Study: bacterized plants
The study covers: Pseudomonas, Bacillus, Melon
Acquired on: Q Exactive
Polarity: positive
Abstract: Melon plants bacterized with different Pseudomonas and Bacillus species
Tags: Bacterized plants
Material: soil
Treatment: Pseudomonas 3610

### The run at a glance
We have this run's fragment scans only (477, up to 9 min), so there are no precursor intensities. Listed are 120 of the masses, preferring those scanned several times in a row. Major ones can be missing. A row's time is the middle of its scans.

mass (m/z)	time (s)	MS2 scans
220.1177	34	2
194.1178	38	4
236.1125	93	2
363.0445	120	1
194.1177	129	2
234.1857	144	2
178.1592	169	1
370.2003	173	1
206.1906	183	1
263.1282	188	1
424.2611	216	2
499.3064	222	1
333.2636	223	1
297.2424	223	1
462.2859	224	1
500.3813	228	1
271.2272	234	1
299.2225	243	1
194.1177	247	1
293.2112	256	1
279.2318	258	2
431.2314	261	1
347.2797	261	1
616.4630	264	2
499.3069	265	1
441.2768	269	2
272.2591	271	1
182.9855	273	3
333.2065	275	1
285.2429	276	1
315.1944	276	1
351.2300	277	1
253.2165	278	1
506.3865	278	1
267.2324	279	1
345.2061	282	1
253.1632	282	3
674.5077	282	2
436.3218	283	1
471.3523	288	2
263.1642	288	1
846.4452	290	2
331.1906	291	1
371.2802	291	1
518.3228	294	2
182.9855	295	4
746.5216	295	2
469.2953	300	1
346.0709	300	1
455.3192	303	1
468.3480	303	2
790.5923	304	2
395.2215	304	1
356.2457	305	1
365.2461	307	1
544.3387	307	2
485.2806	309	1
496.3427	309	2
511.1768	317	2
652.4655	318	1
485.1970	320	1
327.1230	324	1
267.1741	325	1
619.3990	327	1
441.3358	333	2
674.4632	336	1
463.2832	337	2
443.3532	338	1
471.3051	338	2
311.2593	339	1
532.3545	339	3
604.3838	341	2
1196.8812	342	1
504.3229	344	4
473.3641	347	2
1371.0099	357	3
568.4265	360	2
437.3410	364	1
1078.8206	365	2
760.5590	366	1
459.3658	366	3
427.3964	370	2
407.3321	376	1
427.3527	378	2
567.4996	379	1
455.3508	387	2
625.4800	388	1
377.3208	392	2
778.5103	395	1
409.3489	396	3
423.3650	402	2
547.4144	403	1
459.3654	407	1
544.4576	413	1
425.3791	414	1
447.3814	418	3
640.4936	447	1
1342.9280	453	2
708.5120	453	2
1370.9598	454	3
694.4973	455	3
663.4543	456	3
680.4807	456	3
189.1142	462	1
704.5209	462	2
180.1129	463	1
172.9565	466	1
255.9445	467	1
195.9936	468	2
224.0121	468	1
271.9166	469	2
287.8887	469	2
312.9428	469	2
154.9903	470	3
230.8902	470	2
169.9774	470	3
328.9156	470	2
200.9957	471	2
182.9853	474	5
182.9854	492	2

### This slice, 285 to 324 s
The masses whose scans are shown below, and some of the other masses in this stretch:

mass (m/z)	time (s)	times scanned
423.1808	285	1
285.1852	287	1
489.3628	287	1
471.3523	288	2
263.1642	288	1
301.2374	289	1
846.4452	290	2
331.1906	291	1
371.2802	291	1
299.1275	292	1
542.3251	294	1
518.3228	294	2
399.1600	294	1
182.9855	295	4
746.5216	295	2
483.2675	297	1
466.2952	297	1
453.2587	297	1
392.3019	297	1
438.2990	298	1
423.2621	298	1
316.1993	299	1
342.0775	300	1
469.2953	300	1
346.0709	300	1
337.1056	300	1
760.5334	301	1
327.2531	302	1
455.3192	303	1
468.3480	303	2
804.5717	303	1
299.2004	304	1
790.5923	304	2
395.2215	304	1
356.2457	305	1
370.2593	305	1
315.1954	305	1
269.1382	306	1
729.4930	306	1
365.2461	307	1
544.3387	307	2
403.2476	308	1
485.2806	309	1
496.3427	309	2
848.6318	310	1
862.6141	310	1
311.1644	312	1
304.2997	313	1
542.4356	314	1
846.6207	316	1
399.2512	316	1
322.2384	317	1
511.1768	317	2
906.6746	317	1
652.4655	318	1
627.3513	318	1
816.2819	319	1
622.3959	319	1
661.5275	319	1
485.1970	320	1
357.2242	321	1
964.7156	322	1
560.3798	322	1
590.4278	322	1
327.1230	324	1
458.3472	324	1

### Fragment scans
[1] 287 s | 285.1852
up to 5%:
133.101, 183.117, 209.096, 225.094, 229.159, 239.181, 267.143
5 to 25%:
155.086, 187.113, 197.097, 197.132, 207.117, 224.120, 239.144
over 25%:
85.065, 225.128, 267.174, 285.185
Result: Composition C19H25O2+; not identified further.
Assigned peaks:
  85.065 C5H9O+
  155.086 C12H11+
  187.113 C13H15O+ (C6H10O lost)
  197.097 C14H13O+ (C5H12O lost)
  197.132 C15H17+ (C4H8O2 lost)
  207.117 C16H15+
  224.120 C16H16O+•
  225.128 C16H17O+ (C3H8O lost)
  239.144 C17H19O+ (C2H6O lost)
  267.174 C19H23O+ (H2O lost)
  285.185 C19H25O2+ precursor

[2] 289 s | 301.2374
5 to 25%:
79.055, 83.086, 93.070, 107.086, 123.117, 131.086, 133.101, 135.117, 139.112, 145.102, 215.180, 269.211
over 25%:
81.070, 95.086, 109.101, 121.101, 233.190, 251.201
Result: Likely formula C17H32O4 ([M+H]+, ion C17H33O4+). Likely class: Fatty Acyls.
Assigned peaks:
  79.055 C6H7+
  81.070 C6H9+
  83.086 C6H11+
  93.070 C7H9+
  95.086 C7H11+
  107.086 C8H11+
  109.101 C8H13+
  123.117 C9H15+
  131.086 C10H11+
  133.101 C10H13+
  135.117 C10H15+
  139.112 C9H15O+
  145.102 C11H13+
  215.180 C16H23+
  233.190 C16H25O+
  251.201 C16H27O2+
  269.211 C16H29O3+ (CH4O lost)
Chance of each structure for C17H32O4 [M+H]+:
  methyl 16-hydroxy-9-oxohexadecanoate, COC(=O)CCCCCCCC(=O)CCCCCCCO 0.32
  16-methoxy-16-oxohexadecanoic acid, COC(=O)CCCCCCCCCCCCCCC(=O)O 0.03
  methyl 16-hydroxy-8-oxohexadecanoate, COC(=O)CCCCCCC(=O)CCCCCCCCO 0.03
  not listed 0.62

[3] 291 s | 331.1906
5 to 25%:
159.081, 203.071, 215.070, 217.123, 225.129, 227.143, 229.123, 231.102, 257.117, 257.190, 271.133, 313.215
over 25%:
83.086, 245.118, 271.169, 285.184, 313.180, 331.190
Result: Composition C20H27O4+; not identified further.
Assigned peaks:
  83.086 C6H11+
  159.081 C11H11O+
  203.071 C12H11O3+
  215.070 C13H11O3+
  217.123 C14H17O2+
  225.129 C16H17O+
  227.143 C16H19O+
  229.123 C15H17O2+
  231.102 C14H15O3+
  245.118 C15H17O3+ (C5H10O lost)
  257.117 C16H17O3+ (C4H10O lost)
  257.190 C18H25O+ (C2H2O3 lost)
  271.133 C17H19O3+ (C3H8O lost)
  271.169 C18H23O2+ (C2H4O2 lost)
  285.184 C19H25O2+ (CH2O2 lost)
  313.180 C20H25O3+ (H2O lost)
  331.190 C20H27O4+ precursor

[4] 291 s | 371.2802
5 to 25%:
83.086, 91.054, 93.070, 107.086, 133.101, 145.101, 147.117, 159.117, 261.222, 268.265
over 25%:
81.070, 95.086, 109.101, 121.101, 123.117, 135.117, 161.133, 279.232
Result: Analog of MG 18:3; mass difference +18.0106, +H2O. That gives C21H39O5+. Suggests water added: a hydrated form, or a less dehydrated ion of the same compound. The formula is firmer than the structure.
Assigned peaks:
  81.070 C6H9+
  83.086 C6H11+
  91.054 C7H7+
  93.070 C7H9+
  95.086 C7H11+
  107.086 C8H11+
  109.101 C8H13+
  123.117 C9H15+
  133.101 C10H13+
  135.117 C10H15+
  145.101 C11H13+
  147.117 C11H15+
  159.117 C12H15+
  161.133 C12H17+
  261.222 C18H29O+
  279.232 C18H31O2+ (C3H8O3 lost)

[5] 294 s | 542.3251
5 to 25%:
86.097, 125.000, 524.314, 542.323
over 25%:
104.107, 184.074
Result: Fragments are those of a lysophosphatidylcholine. Mass fits LPC 20:5, C28H48NO7P, as [M+H]+.
Assigned peaks:
  86.097 C5H12N+
  104.107 C5H14NO+
  125.000 C2H6O4P+
  184.074 C5H15NO4P+
  524.314 C28H47NO6P+ (H2O lost)
  542.323 C28H49NO7P+ precursor

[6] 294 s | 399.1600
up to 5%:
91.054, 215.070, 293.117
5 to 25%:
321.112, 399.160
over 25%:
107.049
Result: Losses from the precursor: C6H6 to 321.112. Tentative formulas, best first: C26H23O4+ 0.49. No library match.

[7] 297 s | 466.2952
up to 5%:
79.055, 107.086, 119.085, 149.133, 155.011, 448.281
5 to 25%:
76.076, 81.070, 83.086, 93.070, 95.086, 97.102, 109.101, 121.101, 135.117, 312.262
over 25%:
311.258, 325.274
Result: LPE 17:1, C22H44NO7P, [M+H]+; lysophosphatidylethanolamine by its class-specific fragments.
Assigned peaks:
  76.076 C3H10NO+
  81.070 C6H9+
  83.086 C6H11+
  93.070 C7H9+
  95.086 C7H11+
  97.102 C7H13+
  109.101 C8H13+
  135.117 C10H15+
  311.258 C19H35O3+
  325.274 C20H37O3+

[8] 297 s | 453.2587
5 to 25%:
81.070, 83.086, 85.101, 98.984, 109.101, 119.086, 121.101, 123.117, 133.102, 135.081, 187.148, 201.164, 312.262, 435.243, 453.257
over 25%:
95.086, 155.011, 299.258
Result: Tentative composition C21H42O8P+. Likely class: Glycerophospholipids.
Assigned peaks:
  81.070 C6H9+
  83.086 C6H11+
  85.101 C6H13+
  95.086 C7H11+
  98.984 H4O4P+
  109.101 C8H13+
  119.086 C9H11+
  123.117 C9H15+
  133.102 C10H13+
  135.081 C9H11O+
  155.011 C3H8O5P+
  187.148 C14H19+
  201.164 C15H21+
  299.258 C18H35O3+
  453.257 C21H42O8P+ precursor

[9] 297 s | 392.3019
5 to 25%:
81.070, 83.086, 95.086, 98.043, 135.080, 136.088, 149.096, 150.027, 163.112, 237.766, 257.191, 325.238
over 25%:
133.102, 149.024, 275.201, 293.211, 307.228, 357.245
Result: Fragments with one fitting formula: 133.102 C10H13+, 95.086 C7H11+, 83.086 C6H11+, 81.070 C6H9+. Formula: undetermined. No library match.

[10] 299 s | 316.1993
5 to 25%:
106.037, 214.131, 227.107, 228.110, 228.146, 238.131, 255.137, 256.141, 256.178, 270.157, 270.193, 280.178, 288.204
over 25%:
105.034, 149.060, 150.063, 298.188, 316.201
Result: Tentative composition C20H27O3+. What was isolated is the M+1 isotope of that ion.

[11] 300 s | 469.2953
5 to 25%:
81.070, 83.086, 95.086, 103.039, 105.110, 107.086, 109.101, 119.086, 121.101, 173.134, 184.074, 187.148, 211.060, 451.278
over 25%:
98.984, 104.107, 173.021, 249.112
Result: A weak lead: LPG O-16:1, C22H45O8P, [M+H]+. A better scan would help confirm this.
Assigned peaks:
  81.070 C6H9+
  83.086 C6H11+
  95.086 C7H11+
  98.984 H4O4P+
  103.039 C4H7O3+
  107.086 C8H11+
  109.101 C8H13+
  119.086 C9H11+
  173.021 C3H10O6P+
  173.134 C13H17+
  187.148 C14H19+
  211.060 C10H11O5+
  249.112 C14H17O4+

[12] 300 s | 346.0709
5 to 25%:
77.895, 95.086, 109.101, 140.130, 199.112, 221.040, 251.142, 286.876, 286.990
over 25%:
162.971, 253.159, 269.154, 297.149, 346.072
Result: Fragments with one fitting formula: 109.101 C8H13+, 95.086 C7H11+. Formula: undetermined. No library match.

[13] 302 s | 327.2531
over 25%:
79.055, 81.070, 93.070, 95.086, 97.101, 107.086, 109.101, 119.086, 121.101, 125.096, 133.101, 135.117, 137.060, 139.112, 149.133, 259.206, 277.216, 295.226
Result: Composition C19H35O4+; not identified further.
Assigned peaks:
  79.055 C6H7+
  81.070 C6H9+
  93.070 C7H9+
  95.086 C7H11+
  97.101 C7H13+
  107.086 C8H11+
  109.101 C8H13+
  119.086 C9H11+
  125.096 C8H13O+
  133.101 C10H13+
  135.117 C10H15+
  137.060 C8H9O2+
  139.112 C9H15O+
  149.133 C11H17+
  259.206 C18H27O+
  277.216 C18H29O2+
  295.226 C18H31O3+ (CH4O lost)

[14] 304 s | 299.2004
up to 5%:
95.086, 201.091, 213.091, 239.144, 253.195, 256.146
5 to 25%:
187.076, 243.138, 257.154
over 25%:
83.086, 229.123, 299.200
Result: Composition C20H27O2+; not identified further.
Assigned peaks:
  83.086 C6H11+
  187.076 C12H11O2+
  229.123 C15H17O2+ (C5H10 lost)
  243.138 C16H19O2+ (C4H8 lost)
  257.154 C17H21O2+ (C3H6 lost)
  299.200 C20H27O2+ precursor

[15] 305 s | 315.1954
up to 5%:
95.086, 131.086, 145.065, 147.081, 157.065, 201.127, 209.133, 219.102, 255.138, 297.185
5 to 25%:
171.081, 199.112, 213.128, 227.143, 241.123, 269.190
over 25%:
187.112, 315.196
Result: Putatively 1,4a-dimethyl-9-oxo-7-propan-2-yl-3,4,10,10a-tetrahydro-2H-phenanthrene-1-carboxylic acid (C20H26O3, [M+H]+): CC(C)c1ccc2c(c1)C(=O)CC1C(C)(C(=O)O)CCCC21C. (Lipids and lipid-like molecules > Prenol lipids).
Assigned peaks:
  131.086 C10H11+
  145.065 C10H9O+
  147.081 C10H11O+
  171.081 C12H11O+
  187.112 C13H15O+
  199.112 C14H15O+
  209.133 C16H17+
  213.128 C15H17O+
  227.143 C16H19O+ (C4H8O2 lost)
  269.190 C19H25O+ (CH2O2 lost)
  315.196 C20H27O3+ precursor

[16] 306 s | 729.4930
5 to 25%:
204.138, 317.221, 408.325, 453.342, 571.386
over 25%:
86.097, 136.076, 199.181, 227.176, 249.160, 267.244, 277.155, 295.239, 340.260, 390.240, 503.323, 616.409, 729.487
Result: Likely formula C39H64N6O7 ([M+H]+, ion C39H65N6O7+). Likely class: Carboxylic acids and derivatives.
Assigned peaks:
  86.097 C5H12N+
  136.076 C8H10NO+
  199.181 C11H23N2O+
  204.138 C13H18NO+
  227.176 C12H23N2O2+
  249.160 C14H21N2O2+
  267.244 C16H31N2O+
  277.155 C15H21N2O3+
  295.239 C17H31N2O2+
  317.221 C19H29N2O2+
  340.260 C18H34N3O3+
  390.240 C21H32N3O4+
  729.487 C39H65N6O7+ precursor

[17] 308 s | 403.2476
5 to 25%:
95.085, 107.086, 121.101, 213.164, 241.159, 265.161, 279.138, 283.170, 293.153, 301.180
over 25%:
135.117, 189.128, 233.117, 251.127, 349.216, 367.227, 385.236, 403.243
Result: Tentative composition C24H35O5+. Likely class: Steroids and steroid derivatives.
Assigned peaks:
  95.085 C7H11+
  107.086 C8H11+
  135.117 C10H15+
  189.128 C13H17O+
  213.164 C16H21+
  233.117 C14H17O3+
  241.159 C17H21O+
  251.127 C14H19O4+
  283.170 C19H23O2+
  301.180 C19H25O3+
  349.216 C24H29O2+ (3 H2O lost)
  367.227 C24H31O3+ (2 H2O lost)
  385.236 C24H33O4+ (H2O lost)

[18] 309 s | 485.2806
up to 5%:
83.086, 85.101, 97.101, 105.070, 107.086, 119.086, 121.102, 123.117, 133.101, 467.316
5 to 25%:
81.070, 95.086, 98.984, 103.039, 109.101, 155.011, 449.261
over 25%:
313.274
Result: Fragments with one fitting formula: 109.101 C8H13+, 103.039 C4H7O3+, 95.086 C7H11+, 81.070 C6H9+. Formula: undetermined. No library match.

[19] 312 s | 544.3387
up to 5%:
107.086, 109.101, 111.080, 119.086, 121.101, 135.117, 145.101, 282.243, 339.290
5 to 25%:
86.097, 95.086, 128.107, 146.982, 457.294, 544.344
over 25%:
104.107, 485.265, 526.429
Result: [M+Na]+ of LPC 18:1, C26H52NO7P. Another ion of the same compound would help confirm this.
Assigned peaks:
  86.097 C5H12N+
  95.086 C7H11+
  104.107 C5H14NO+
  111.080 C7H11O+
  128.107 C7H14NO+
  146.982 C2H5NaO4P+
  339.290 C21H39O3+
  485.265 C23H43NaO7P+ (C3H9N lost)
  544.344 C26H52NNaO7P+ precursor

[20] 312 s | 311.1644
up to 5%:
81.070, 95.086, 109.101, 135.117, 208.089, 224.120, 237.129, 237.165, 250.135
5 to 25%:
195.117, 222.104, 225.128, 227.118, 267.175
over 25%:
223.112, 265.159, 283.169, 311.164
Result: Composition C20H23O3+; not identified further.
Assigned peaks:
  81.070 C6H9+
  95.086 C7H11+
  195.117 C15H15+
  222.104 C16H14O+•
  223.112 C16H15O+ (C4H8O2 lost)
  225.128 C16H17O+ (C4H6O2 lost)
  265.159 C19H21O+ (CH2O2 lost)
  267.175 C19H23O+ (CO2 lost)
  283.169 C19H23O2+ (CO lost)
  311.164 C20H23O3+ precursor

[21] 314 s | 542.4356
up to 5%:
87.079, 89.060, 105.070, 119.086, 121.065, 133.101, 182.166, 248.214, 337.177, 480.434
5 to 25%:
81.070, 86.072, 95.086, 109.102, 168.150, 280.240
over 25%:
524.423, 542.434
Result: Formula C31H60NO4P ([M+H]+), rings plus double bonds: 3. No structure assigned.
Assigned peaks:
  81.070 C6H9+
  87.079 C5H11O+
  95.086 C7H11+
  105.070 C8H9+
  109.102 C8H13+
  119.086 C9H11+
  121.065 C8H9O+
  133.101 C10H13+
  524.423 C31H59NO3P+ (H2O lost)
  542.434 C31H61NO4P+ precursor

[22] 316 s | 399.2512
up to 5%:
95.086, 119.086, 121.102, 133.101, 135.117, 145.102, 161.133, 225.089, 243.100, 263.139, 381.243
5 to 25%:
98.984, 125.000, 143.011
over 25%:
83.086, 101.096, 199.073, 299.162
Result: [M+H]+ of Tri(butoxyethyl)phosphate (C18H39O7P); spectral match. CCCCOCCOP(=O)(OCCOCCCC)OCCOCCCC. (Organic phosphoric acids and derivatives).
Assigned peaks:
  83.086 C6H11+
  98.984 H4O4P+
  101.096 C6H13O+ (*CCOCCCC)
  125.000 C2H6O4P+
  143.011 C2H8O5P+
  199.073 C6H16O5P+
  225.089 C8H18O5P+
  243.100 C8H20O6P+
  299.162 C12H28O6P+ (*OP(=O)(OCCOCCCC)OCCOCCCC)

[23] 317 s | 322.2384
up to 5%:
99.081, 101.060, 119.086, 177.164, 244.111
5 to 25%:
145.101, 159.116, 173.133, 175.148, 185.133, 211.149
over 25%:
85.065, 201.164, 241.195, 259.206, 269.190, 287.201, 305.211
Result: Composition C19H32NO3+; not identified further.
Assigned peaks:
  85.065 C5H9O+
  101.060 C5H9O2+
  119.086 C9H11+
  145.101 C11H13+
  159.116 C12H15+
  173.133 C13H17+
  175.148 C13H19+
  177.164 C13H21+
  201.164 C15H21+
  211.149 C16H19+
  241.195 C18H25+
  259.206 C18H27O+ (CH5NO2 lost)
  269.190 C19H25O+ (2 H2O + NH3 lost)
  287.201 C19H27O2+ (H2O + NH3 lost)
  305.211 C19H29O3+ (NH3 lost)

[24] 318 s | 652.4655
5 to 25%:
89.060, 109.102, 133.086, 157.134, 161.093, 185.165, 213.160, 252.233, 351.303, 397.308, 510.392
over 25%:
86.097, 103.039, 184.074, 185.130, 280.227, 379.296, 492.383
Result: Fragments with one fitting formula: 109.102 C8H13+, 103.039 C4H7O3+, 89.060 C4H9O2+, 86.097 C5H12N+. Formula: undetermined. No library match.

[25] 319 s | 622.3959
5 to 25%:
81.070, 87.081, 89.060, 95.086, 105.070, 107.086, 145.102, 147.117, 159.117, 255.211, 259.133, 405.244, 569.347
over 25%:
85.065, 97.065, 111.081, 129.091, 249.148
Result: Fragments with one fitting formula: 159.117 C12H15+, 147.117 C11H15+, 145.102 C11H13+, 107.086 C8H11+, 105.070 C8H9+, 95.086 C7H11+, 89.060 C4H9O2+, 81.070 C6H9+. Formula: undetermined. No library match.

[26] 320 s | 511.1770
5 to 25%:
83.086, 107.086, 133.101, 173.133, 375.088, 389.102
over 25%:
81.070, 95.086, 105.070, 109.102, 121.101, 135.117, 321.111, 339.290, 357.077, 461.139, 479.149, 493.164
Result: Likely formula C31H26O7 ([M+H]+, ion C31H27O7+). A better scan would help confirm this.
Assigned peaks:
  81.070 C6H9+
  83.086 C6H11+
  95.086 C7H11+
  105.070 C8H9+
  107.086 C8H11+
  109.102 C8H13+
  133.101 C10H13+
  135.117 C10H15+
  173.133 C13H17+
  321.111 C20H17O4+
  357.077 C22H13O5+
  375.088 C22H15O6+
  389.102 C23H17O6+
  461.139 C30H21O5+
  479.149 C30H23O6+ (CH4O lost)
  493.164 C31H25O6+ (H2O lost)

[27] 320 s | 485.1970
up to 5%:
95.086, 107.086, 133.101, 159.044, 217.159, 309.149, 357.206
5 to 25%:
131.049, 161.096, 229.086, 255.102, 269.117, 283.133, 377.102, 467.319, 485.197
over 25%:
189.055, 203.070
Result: Likely formula C30H28O6 ([M+H]+, ion C30H29O6+). Likely class: Coumarins and derivatives.
Assigned peaks:
  107.086 C8H11+
  131.049 C9H7O+
  159.044 C10H7O2+
  161.096 C11H13O+
  189.055 C11H9O3+
  203.070 C12H11O3+
  229.086 C14H13O3+
  255.102 C16H15O3+
  269.117 C17H17O3+
  283.133 C18H19O3+
  309.149 C20H21O3+
  377.102 C22H17O6+
  485.197 C30H29O6+ precursor
Chance of each structure for C30H28O6 [M+H]+:
  Thamnosin, COc1cc2oc(=O)ccc2cc1C=CC1(C)CCC(C)=CC1c1cc2ccc(=O)oc2cc1OC 0.07
  C=C(C)C1C(c2c(OC)ccc3ccc(=O)oc23)C=C(C)CC1c1c(OC)ccc2ccc(=O)oc12 0.04
  COc1ccc2ccc(=O)oc2c1C=CC1(C)CCC(C)=CC1c1c(OC)ccc2ccc(=O)oc12 0.04
  not listed 0.85

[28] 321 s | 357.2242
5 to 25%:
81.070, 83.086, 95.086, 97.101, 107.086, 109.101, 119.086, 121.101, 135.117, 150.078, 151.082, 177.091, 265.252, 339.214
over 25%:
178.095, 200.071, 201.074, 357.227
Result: Losses from the precursor: H2O to 339.214. Fragments with one fitting formula: 135.117 C10H15+, 119.086 C9H11+, 109.101 C8H13+, 107.086 C8H11+, 97.101 C7H13+, 95.086 C7H11+, 83.086 C6H11+, 81.070 C6H9+. Formula: undetermined. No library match.

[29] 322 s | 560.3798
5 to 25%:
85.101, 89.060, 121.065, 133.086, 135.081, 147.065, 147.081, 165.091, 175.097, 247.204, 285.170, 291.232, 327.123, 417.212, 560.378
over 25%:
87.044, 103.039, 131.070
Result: Tentatively CCCCCCCCCc1ccc(OCCOCCOCCOCCOCCOCCOCC(=O)O)cc1 or a related isomer (C29H50O9, [M+NH4]+).
Assigned peaks:
  85.101 C6H13+
  87.044 C4H7O2+
  89.060 C4H9O2+
  103.039 C4H7O3+
  121.065 C8H9O+
  131.070 C6H11O3+
  133.086 C6H13O3+
  135.081 C9H11O+
  147.065 C6H11O4+
  147.081 C10H11O+
  165.091 C10H13O2+
  175.097 C8H15O4+
  247.204 C17H27O+
  285.170 C15H25O5+
  291.232 C19H31O2+
  417.212 C20H33O9+
  560.378 C29H54NO9+ precursor
Chance of each structure for C29H50O9 [M+NH4]+:
  CCCCCCCCCc1ccc(OCCOCCOCCOCCOCCOCCOCC(=O)O)cc1 0.36
  CCC(C)CCC(CC)c1ccc(OCCOCCOCCOCCOCCOCCOCC(=O)O)cc1 0.08
  not listed 0.56

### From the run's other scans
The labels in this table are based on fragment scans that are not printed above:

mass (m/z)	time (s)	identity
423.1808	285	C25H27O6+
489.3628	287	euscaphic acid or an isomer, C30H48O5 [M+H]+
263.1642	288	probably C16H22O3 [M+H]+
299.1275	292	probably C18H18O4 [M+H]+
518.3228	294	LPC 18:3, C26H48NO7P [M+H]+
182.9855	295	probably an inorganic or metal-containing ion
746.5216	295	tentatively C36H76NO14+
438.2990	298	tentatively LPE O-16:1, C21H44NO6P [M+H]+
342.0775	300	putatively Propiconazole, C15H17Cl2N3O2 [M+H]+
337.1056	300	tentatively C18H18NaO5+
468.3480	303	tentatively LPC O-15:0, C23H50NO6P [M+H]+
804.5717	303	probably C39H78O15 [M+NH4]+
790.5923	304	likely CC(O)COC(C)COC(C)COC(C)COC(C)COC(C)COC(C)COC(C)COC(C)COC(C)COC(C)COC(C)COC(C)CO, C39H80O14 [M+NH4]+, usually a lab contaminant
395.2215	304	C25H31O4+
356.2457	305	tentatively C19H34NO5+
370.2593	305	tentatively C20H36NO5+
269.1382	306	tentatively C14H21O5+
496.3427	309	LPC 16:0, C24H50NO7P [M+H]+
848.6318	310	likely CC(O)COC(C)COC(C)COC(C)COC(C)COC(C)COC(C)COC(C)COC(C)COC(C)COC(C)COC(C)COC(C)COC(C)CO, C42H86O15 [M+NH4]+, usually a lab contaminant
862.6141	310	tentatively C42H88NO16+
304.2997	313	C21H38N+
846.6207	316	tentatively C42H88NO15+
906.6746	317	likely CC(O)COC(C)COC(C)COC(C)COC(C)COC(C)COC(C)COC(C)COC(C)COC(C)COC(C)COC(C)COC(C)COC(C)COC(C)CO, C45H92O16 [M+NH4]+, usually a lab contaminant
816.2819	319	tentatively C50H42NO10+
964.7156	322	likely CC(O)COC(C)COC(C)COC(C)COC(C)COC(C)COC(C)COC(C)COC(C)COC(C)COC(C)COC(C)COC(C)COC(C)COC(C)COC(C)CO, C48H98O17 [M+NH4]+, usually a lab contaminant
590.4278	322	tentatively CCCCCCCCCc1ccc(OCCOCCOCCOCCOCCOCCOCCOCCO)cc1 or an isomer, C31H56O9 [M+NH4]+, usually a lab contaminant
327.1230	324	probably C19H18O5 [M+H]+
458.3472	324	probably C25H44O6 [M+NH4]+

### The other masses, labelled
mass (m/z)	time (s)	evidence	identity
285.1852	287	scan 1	C19H25O2+
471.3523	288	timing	probably [M+H-H2O]+ of the molecule that gives 489.3628 (euscaphic acid or an isomer)
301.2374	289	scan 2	probably C17H32O4 [M+H]+
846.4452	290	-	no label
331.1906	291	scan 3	C20H27O4+
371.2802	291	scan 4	C21H39O5+
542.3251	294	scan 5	LPC 20:5, C28H48NO7P [M+H]+
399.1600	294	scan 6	no label
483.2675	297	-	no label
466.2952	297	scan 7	LPE 17:1, C22H44NO7P [M+H]+
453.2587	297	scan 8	tentatively C21H42O8P+
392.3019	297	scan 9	no label
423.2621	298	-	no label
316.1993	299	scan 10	perhaps an isotope peak of C20H27O3+
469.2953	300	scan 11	tentatively LPG O-16:1, C22H45O8P [M+H]+
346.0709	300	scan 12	no label
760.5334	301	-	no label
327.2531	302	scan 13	C19H35O4+
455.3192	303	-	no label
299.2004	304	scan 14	C20H27O2+
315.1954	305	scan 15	putatively 1,4a-dimethyl-9-oxo-7-propan-2-yl-3,4,10,10a-tetrahydro-2H-phenanthrene-1-carboxylic acid, C20H26O3 [M+H]+
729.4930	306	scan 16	probably C39H64N6O7 [M+H]+
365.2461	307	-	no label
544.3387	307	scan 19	likely LPC 18:1, C26H52NO7P [M+Na]+
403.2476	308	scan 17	tentatively C24H35O5+
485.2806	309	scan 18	no label
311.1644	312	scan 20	C20H23O3+
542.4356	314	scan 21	probably C31H60NO4P [M+H]+
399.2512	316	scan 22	putatively Tri(butoxyethyl)phosphate, C18H39O7P [M+H]+, usually a lab contaminant
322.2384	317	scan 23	C19H32NO3+
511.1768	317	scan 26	probably C31H26O7 [M+H]+
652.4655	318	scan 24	no label
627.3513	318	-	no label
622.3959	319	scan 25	no label
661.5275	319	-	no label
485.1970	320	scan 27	probably C30H28O6 [M+H]+
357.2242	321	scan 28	no label
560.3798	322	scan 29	tentatively CCCCCCCCCc1ccc(OCCOCCOCCOCCOCCOCCOCC(=O)O)cc1 or an isomer, C29H50O9 [M+NH4]+, usually a lab contaminant

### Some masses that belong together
- At 287 s, 2 masses probably come from one molecule, euscaphic acid or an isomer (C30H48O5): 489.3628 [M+H]+ and 471.3523 [M+H-H2O]+.